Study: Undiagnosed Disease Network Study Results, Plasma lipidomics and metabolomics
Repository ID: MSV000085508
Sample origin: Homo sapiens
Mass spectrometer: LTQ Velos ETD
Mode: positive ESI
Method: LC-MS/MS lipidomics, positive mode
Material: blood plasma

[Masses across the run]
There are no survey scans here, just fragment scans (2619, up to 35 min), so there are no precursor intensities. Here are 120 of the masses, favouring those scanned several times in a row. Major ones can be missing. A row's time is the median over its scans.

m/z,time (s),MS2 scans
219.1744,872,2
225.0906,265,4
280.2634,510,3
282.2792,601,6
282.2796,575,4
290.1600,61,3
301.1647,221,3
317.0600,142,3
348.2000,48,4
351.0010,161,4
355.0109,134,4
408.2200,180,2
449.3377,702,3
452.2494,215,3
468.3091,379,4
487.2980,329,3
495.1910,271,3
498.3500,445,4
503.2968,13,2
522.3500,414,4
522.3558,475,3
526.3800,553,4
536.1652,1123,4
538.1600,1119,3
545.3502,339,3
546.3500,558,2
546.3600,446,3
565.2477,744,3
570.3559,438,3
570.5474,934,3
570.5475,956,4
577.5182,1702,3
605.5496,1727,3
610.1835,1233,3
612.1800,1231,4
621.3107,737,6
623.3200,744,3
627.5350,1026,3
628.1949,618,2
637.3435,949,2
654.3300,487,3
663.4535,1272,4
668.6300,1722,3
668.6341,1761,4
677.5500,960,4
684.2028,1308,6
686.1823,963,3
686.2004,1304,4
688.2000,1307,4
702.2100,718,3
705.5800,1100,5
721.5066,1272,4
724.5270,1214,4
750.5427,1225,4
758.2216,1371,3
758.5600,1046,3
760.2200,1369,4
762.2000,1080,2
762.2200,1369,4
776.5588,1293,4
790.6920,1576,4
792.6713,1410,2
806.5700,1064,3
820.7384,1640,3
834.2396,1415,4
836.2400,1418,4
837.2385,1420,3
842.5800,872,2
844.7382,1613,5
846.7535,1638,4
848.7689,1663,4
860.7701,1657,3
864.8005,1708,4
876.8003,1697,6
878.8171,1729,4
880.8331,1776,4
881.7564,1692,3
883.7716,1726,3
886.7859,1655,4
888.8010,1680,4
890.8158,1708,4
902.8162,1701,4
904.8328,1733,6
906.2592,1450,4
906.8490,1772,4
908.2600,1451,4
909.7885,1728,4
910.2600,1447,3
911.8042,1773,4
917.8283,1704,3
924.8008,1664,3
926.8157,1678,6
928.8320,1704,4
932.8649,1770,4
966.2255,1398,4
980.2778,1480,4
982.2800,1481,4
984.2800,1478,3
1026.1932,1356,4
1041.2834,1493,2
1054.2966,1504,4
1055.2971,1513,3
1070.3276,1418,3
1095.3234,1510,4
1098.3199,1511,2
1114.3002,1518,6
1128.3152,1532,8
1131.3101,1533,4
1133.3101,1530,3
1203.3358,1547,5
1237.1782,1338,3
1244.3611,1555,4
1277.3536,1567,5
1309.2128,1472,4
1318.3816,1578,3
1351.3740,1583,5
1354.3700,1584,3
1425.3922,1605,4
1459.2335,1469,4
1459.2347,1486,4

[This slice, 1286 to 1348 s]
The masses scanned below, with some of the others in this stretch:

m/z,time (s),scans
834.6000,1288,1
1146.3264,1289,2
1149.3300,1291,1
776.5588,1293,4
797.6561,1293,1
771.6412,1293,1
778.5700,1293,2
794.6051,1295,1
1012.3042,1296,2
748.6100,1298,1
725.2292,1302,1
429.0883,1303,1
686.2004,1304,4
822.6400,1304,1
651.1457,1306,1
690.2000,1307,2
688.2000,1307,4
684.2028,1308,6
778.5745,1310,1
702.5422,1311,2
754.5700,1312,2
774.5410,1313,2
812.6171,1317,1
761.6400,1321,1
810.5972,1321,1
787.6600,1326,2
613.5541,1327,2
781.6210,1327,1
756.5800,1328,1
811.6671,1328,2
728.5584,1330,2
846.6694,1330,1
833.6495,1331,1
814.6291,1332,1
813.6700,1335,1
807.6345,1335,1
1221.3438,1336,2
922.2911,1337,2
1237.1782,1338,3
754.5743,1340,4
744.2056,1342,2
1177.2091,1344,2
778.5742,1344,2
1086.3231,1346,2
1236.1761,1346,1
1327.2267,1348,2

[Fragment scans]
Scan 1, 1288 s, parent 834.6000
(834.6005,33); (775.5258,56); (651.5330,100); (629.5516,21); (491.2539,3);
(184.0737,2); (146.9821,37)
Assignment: Tentative composition C46H86NNaO8P+. Class: Glycerophospholipids.
Peak assignments: 834.6005 = C46H86NNaO8P+ precursor | 775.5258 = C43H77NaO8P+ loss of C3H9N | 146.9821 = C2H5NaO4P+

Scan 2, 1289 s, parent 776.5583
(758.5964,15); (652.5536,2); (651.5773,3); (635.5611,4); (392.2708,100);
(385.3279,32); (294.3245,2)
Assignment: Likely the lipid PE 40:5 (C45H80NO8P, [M+H-H2O]+).

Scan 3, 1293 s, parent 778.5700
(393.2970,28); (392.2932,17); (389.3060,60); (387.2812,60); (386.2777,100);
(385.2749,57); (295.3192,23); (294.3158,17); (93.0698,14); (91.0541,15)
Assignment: Tentative composition C45H81NO7P+. Class: Glycerophospholipids. A better scan would help confirm this.
Peak assignments: 389.3060 = C25H41O3+ | 385.2749 = C25H37O3+ | 294.3158 = C20H40N+ | 93.0698 = C7H9+ | 91.0541 = C7H7+

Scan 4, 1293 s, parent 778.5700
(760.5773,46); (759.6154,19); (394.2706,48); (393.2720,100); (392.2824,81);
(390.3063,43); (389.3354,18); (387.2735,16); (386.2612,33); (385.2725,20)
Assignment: Likely formula C45H80NO7P ([M+H]+, ion C45H81NO7P+). Class: Glycerophospholipids. A better scan would help confirm this.
Peak assignments: 394.2706 = C19H41NO5P+

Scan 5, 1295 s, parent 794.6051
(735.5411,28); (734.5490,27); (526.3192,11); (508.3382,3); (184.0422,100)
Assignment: Tentative composition C46H85NO7P+. A better scan would help confirm this.

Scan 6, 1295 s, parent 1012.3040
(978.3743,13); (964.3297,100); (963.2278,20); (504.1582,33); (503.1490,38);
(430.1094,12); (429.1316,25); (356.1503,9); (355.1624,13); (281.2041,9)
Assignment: Likely siloxane background ion. A better scan would help confirm this.

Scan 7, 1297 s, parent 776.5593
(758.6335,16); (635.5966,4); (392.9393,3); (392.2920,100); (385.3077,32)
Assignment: Tentative composition C45H79NO7P+. Class: Glycerophospholipids.
Peak assignments: 392.2920 = C20H43NO4P+

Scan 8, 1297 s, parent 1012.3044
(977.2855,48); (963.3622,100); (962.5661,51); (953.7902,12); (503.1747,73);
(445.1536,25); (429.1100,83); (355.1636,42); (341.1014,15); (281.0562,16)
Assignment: Likely siloxane background ion. A better scan would help confirm this.

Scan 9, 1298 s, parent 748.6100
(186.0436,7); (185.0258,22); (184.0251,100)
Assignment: Tentative composition C42H85NO7P+. The selected precursor is its M+2 isotope peak.

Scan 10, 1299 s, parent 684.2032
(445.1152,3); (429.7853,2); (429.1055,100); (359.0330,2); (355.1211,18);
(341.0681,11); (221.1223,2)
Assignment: Likely siloxane background ion. A better scan would help confirm this.

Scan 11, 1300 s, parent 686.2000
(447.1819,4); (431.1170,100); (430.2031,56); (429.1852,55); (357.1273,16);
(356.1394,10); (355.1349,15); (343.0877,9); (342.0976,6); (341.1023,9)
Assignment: Likely siloxane background ion. A better scan would help confirm this.

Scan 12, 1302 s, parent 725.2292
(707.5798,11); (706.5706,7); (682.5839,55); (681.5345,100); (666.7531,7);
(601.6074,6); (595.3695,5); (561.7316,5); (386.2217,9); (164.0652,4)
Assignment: Tentative composition C33H41O18+. A better scan would help confirm this. Some main peaks are unassigned, so the spectrum may be mixed.

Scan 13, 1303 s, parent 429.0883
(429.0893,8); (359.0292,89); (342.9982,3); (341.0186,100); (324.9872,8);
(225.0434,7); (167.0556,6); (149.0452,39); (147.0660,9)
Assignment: Likely siloxane background ion.

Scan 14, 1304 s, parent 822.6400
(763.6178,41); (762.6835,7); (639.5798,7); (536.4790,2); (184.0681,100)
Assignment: Tentative composition C48H89NO7P+. A better scan would help confirm this. Some main peaks are unassigned, so the spectrum may be mixed.

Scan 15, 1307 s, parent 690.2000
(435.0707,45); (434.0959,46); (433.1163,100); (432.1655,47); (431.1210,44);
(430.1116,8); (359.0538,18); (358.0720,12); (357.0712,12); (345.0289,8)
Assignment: Formula candidates: C30H37NNaO16+ 0.15. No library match.

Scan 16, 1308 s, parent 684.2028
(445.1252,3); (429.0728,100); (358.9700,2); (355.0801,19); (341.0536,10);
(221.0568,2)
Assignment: Likely siloxane background ion. A better scan would help confirm this.

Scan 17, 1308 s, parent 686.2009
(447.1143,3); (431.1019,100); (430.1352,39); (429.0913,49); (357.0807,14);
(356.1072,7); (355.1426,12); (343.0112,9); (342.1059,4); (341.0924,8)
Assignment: Likely siloxane background ion. A better scan would help confirm this.

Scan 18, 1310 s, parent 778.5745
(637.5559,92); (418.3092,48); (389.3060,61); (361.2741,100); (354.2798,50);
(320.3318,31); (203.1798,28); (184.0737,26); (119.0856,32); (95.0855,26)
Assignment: Ion formula C45H81NO7P+; adduct and structure open. Class: Glycerophospholipids.
Peak assignments: 637.5559 = C43H73O3+ | 389.3060 = C25H41O3+ | 361.2741 = C23H37O3+ | 354.2798 = C24H36NO+ | 320.3318 = C22H42N+ | 203.1798 = C15H23+ | 184.0737 = C5H15NO4P+ | 119.0856 = C9H11+ | 95.0855 = C7H11+

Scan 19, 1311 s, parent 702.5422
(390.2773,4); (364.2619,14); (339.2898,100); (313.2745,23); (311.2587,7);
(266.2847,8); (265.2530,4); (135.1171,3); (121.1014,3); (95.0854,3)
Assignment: Likely formula C39H76NO7P ([M+H]+, ion C39H77NO7P+).
Peak assignments: 364.2619 = C18H39NO4P+ | 339.2898 = C21H39O3+ | 313.2745 = C19H37O3+ | 311.2587 = C19H35O3+ | 266.2847 = C18H36N+

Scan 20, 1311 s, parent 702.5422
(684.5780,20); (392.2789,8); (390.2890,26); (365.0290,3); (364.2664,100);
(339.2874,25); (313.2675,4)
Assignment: Ion formula C39H77NO7P+; adduct and structure open.

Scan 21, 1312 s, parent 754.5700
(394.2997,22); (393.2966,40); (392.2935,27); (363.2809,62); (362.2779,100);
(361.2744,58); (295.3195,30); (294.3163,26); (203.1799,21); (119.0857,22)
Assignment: Small ions: 119.0857 C9H11+. No confident formula. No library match.

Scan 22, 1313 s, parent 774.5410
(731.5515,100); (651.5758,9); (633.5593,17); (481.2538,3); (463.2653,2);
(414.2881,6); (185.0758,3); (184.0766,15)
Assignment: Tentative composition C43H78NNaO7P+. A better scan would help confirm this. Some main peaks are unassigned, so the spectrum may be mixed.

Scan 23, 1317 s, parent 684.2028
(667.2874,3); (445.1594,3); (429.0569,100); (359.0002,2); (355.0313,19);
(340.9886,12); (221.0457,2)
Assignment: Likely siloxane background ion. A better scan would help confirm this.

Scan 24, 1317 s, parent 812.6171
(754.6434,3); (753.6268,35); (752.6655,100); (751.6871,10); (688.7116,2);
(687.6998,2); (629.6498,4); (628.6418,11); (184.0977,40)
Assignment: Tentative composition C46H87NO8P+. A better scan would help confirm this.

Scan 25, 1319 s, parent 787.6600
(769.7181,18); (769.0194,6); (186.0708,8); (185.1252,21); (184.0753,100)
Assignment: A weak lead: SM 40:2;O2, C45H89N2O6P, [M+H]+. The selected precursor is its M+2 isotope peak.

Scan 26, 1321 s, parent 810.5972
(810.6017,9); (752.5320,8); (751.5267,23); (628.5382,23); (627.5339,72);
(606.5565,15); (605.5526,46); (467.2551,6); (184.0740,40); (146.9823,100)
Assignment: Ion formula C44H86NNaO8P+; adduct and structure open. A better scan would help confirm this.
Peak assignments: 810.6017 = C44H86NNaO8P+ precursor | 751.5267 = C41H77NaO8P+ loss of C3H9N | 605.5526 = C39H73O4+ | 467.2551 = C23H41NaO6P+ | 146.9823 = C2H5NaO4P+

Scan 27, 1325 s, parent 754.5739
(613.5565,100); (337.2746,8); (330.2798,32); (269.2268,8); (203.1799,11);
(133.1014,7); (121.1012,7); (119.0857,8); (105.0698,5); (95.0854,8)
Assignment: Lipid PE O-38:4 (C43H80NO7P, [M+H]+); chains and positions are not fixed.
Peak assignments: 613.5565 = C41H73O3+ | 337.2746 = C21H37O3+ | 330.2798 = C22H36NO+ | 269.2268 = C20H29+ | 203.1799 = C15H23+ | 133.1014 = C10H13+ | 121.1012 = C9H13+ | 119.0857 = C9H11+ | 105.0698 = C8H9+ | 95.0854 = C7H11+

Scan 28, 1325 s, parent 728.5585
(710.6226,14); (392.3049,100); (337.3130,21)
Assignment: Tentative composition C41H79NO7P+. A better scan would help confirm this.

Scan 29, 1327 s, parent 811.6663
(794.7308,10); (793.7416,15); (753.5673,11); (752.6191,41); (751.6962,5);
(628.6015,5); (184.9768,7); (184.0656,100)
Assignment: Likely formula C47H91N2O6P ([M+H]+, ion C47H92N2O6P+). A better scan would help confirm this.
Peak assignments: 752.6191 = C44H85N2O5P+• | 628.6015 = C42H78NO2+

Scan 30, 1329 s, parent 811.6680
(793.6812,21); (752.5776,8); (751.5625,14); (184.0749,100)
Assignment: SM 42:3;O2, C47H91N2O6P, [M+H]+; sphingomyelin by its class-specific fragments.

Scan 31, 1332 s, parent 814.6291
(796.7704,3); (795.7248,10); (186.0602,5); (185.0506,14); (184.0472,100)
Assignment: Tentative composition C46H89NO8P+. A better scan would help confirm this. Some main peaks are unassigned, so the spectrum may be mixed.

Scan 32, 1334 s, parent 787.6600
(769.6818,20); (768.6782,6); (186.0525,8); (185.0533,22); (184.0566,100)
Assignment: Tentative composition C45H90N2O6P+. The selected precursor is its M+2 isotope peak.

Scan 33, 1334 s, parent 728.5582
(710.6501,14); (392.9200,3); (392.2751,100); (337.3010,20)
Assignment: Ion formula C41H79NO7P+; adduct and structure open. A better scan would help confirm this.

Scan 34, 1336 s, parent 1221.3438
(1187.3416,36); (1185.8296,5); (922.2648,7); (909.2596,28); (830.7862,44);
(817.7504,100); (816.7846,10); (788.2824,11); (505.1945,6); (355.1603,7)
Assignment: Tentative composition C62H61O26+. Some main peaks are unassigned, so the spectrum may be mixed.

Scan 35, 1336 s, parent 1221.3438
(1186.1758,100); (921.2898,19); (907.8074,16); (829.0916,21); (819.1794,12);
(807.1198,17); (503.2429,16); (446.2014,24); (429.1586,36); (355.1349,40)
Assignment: Tentative composition C62H61O26+.
Peak assignments: 807.1198 = C41H27O18+ | 503.2429 = C31H35O6+ | 429.1586 = C16H29O13+ | 355.1349 = C24H19O3+

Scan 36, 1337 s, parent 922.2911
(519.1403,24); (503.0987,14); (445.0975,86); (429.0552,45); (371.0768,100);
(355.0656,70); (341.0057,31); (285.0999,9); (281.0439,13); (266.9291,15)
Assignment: Likely siloxane background ion. A better scan would help confirm this.

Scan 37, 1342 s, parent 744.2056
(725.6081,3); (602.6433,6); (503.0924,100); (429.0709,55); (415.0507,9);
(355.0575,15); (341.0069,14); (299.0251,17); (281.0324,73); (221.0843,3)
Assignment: Likely siloxane background ion. A better scan would help confirm this.

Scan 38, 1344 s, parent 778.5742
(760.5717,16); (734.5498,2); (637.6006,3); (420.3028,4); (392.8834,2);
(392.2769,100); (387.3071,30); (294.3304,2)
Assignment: Tentative composition C45H81NO7P+. A better scan would help confirm this.

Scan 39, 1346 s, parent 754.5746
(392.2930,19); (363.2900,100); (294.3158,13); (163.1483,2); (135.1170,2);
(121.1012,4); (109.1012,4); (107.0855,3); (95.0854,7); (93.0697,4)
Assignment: Ion formula C43H81NO7P+; adduct and structure open. Class: Glycerophospholipids.
Peak assignments: 392.2930 = C20H43NO4P+ | 363.2900 = C23H39O3+ | 294.3158 = C20H40N+ | 109.1012 = C8H13+ | 95.0854 = C7H11+

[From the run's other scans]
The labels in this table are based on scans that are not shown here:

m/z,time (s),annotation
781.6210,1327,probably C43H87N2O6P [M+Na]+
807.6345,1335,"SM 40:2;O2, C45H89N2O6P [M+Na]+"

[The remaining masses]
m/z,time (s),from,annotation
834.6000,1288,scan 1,tentatively C46H86NNaO8P+
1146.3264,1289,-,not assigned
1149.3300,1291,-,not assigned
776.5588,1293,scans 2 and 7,"likely PE 40:5, C45H80NO8P [M+H-H2O]+"
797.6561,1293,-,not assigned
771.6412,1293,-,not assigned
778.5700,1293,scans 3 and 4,probably C45H80NO7P [M+H]+
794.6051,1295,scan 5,tentatively C46H85NO7P+
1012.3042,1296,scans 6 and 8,probably a siloxane background ion
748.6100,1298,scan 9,perhaps an isotope peak of C42H85NO7P+
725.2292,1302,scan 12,tentatively C33H41O18+ (the spectrum may be mixed)
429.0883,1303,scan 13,probably a siloxane background ion
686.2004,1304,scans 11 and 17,probably a siloxane background ion
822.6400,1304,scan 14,tentatively C48H89NO7P+ (the spectrum may be mixed)
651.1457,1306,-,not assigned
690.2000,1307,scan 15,not assigned
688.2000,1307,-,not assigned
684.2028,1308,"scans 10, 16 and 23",probably a siloxane background ion
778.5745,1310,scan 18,C45H81NO7P+
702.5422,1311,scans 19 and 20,probably C39H76NO7P [M+H]+
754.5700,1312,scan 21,not assigned
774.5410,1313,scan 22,tentatively C43H78NNaO7P+ (the spectrum may be mixed)
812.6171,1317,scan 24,tentatively C46H87NO8P+
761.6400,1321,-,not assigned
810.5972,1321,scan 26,probably C44H86NNaO8P+
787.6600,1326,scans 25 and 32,perhaps an isotope peak of C45H90N2O6P+
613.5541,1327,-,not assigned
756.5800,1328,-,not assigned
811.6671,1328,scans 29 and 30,"SM 42:3;O2, C47H91N2O6P [M+H]+"
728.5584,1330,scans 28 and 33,tentatively C41H79NO7P+
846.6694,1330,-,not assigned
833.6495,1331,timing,probably [M+Na]+ of the molecule that gives 811.6671 (SM 42:3;O2)
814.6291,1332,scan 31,tentatively C46H89NO8P+ (the spectrum may be mixed)
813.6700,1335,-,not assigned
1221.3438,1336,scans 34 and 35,tentatively C62H61O26+ (the spectrum may be mixed)
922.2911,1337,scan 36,probably a siloxane background ion
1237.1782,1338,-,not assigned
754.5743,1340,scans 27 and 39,"PE O-38:4, C43H80NO7P [M+H]+"
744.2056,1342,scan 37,probably a siloxane background ion
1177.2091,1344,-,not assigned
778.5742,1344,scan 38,tentatively C45H81NO7P+
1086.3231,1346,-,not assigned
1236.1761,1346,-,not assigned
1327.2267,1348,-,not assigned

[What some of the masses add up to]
- At 1328 s, 2 masses probably come from one molecule, SM 42:3;O2 (C47H91N2O6P): 811.6671 [M+H]+ and 833.6495 [M+Na]+.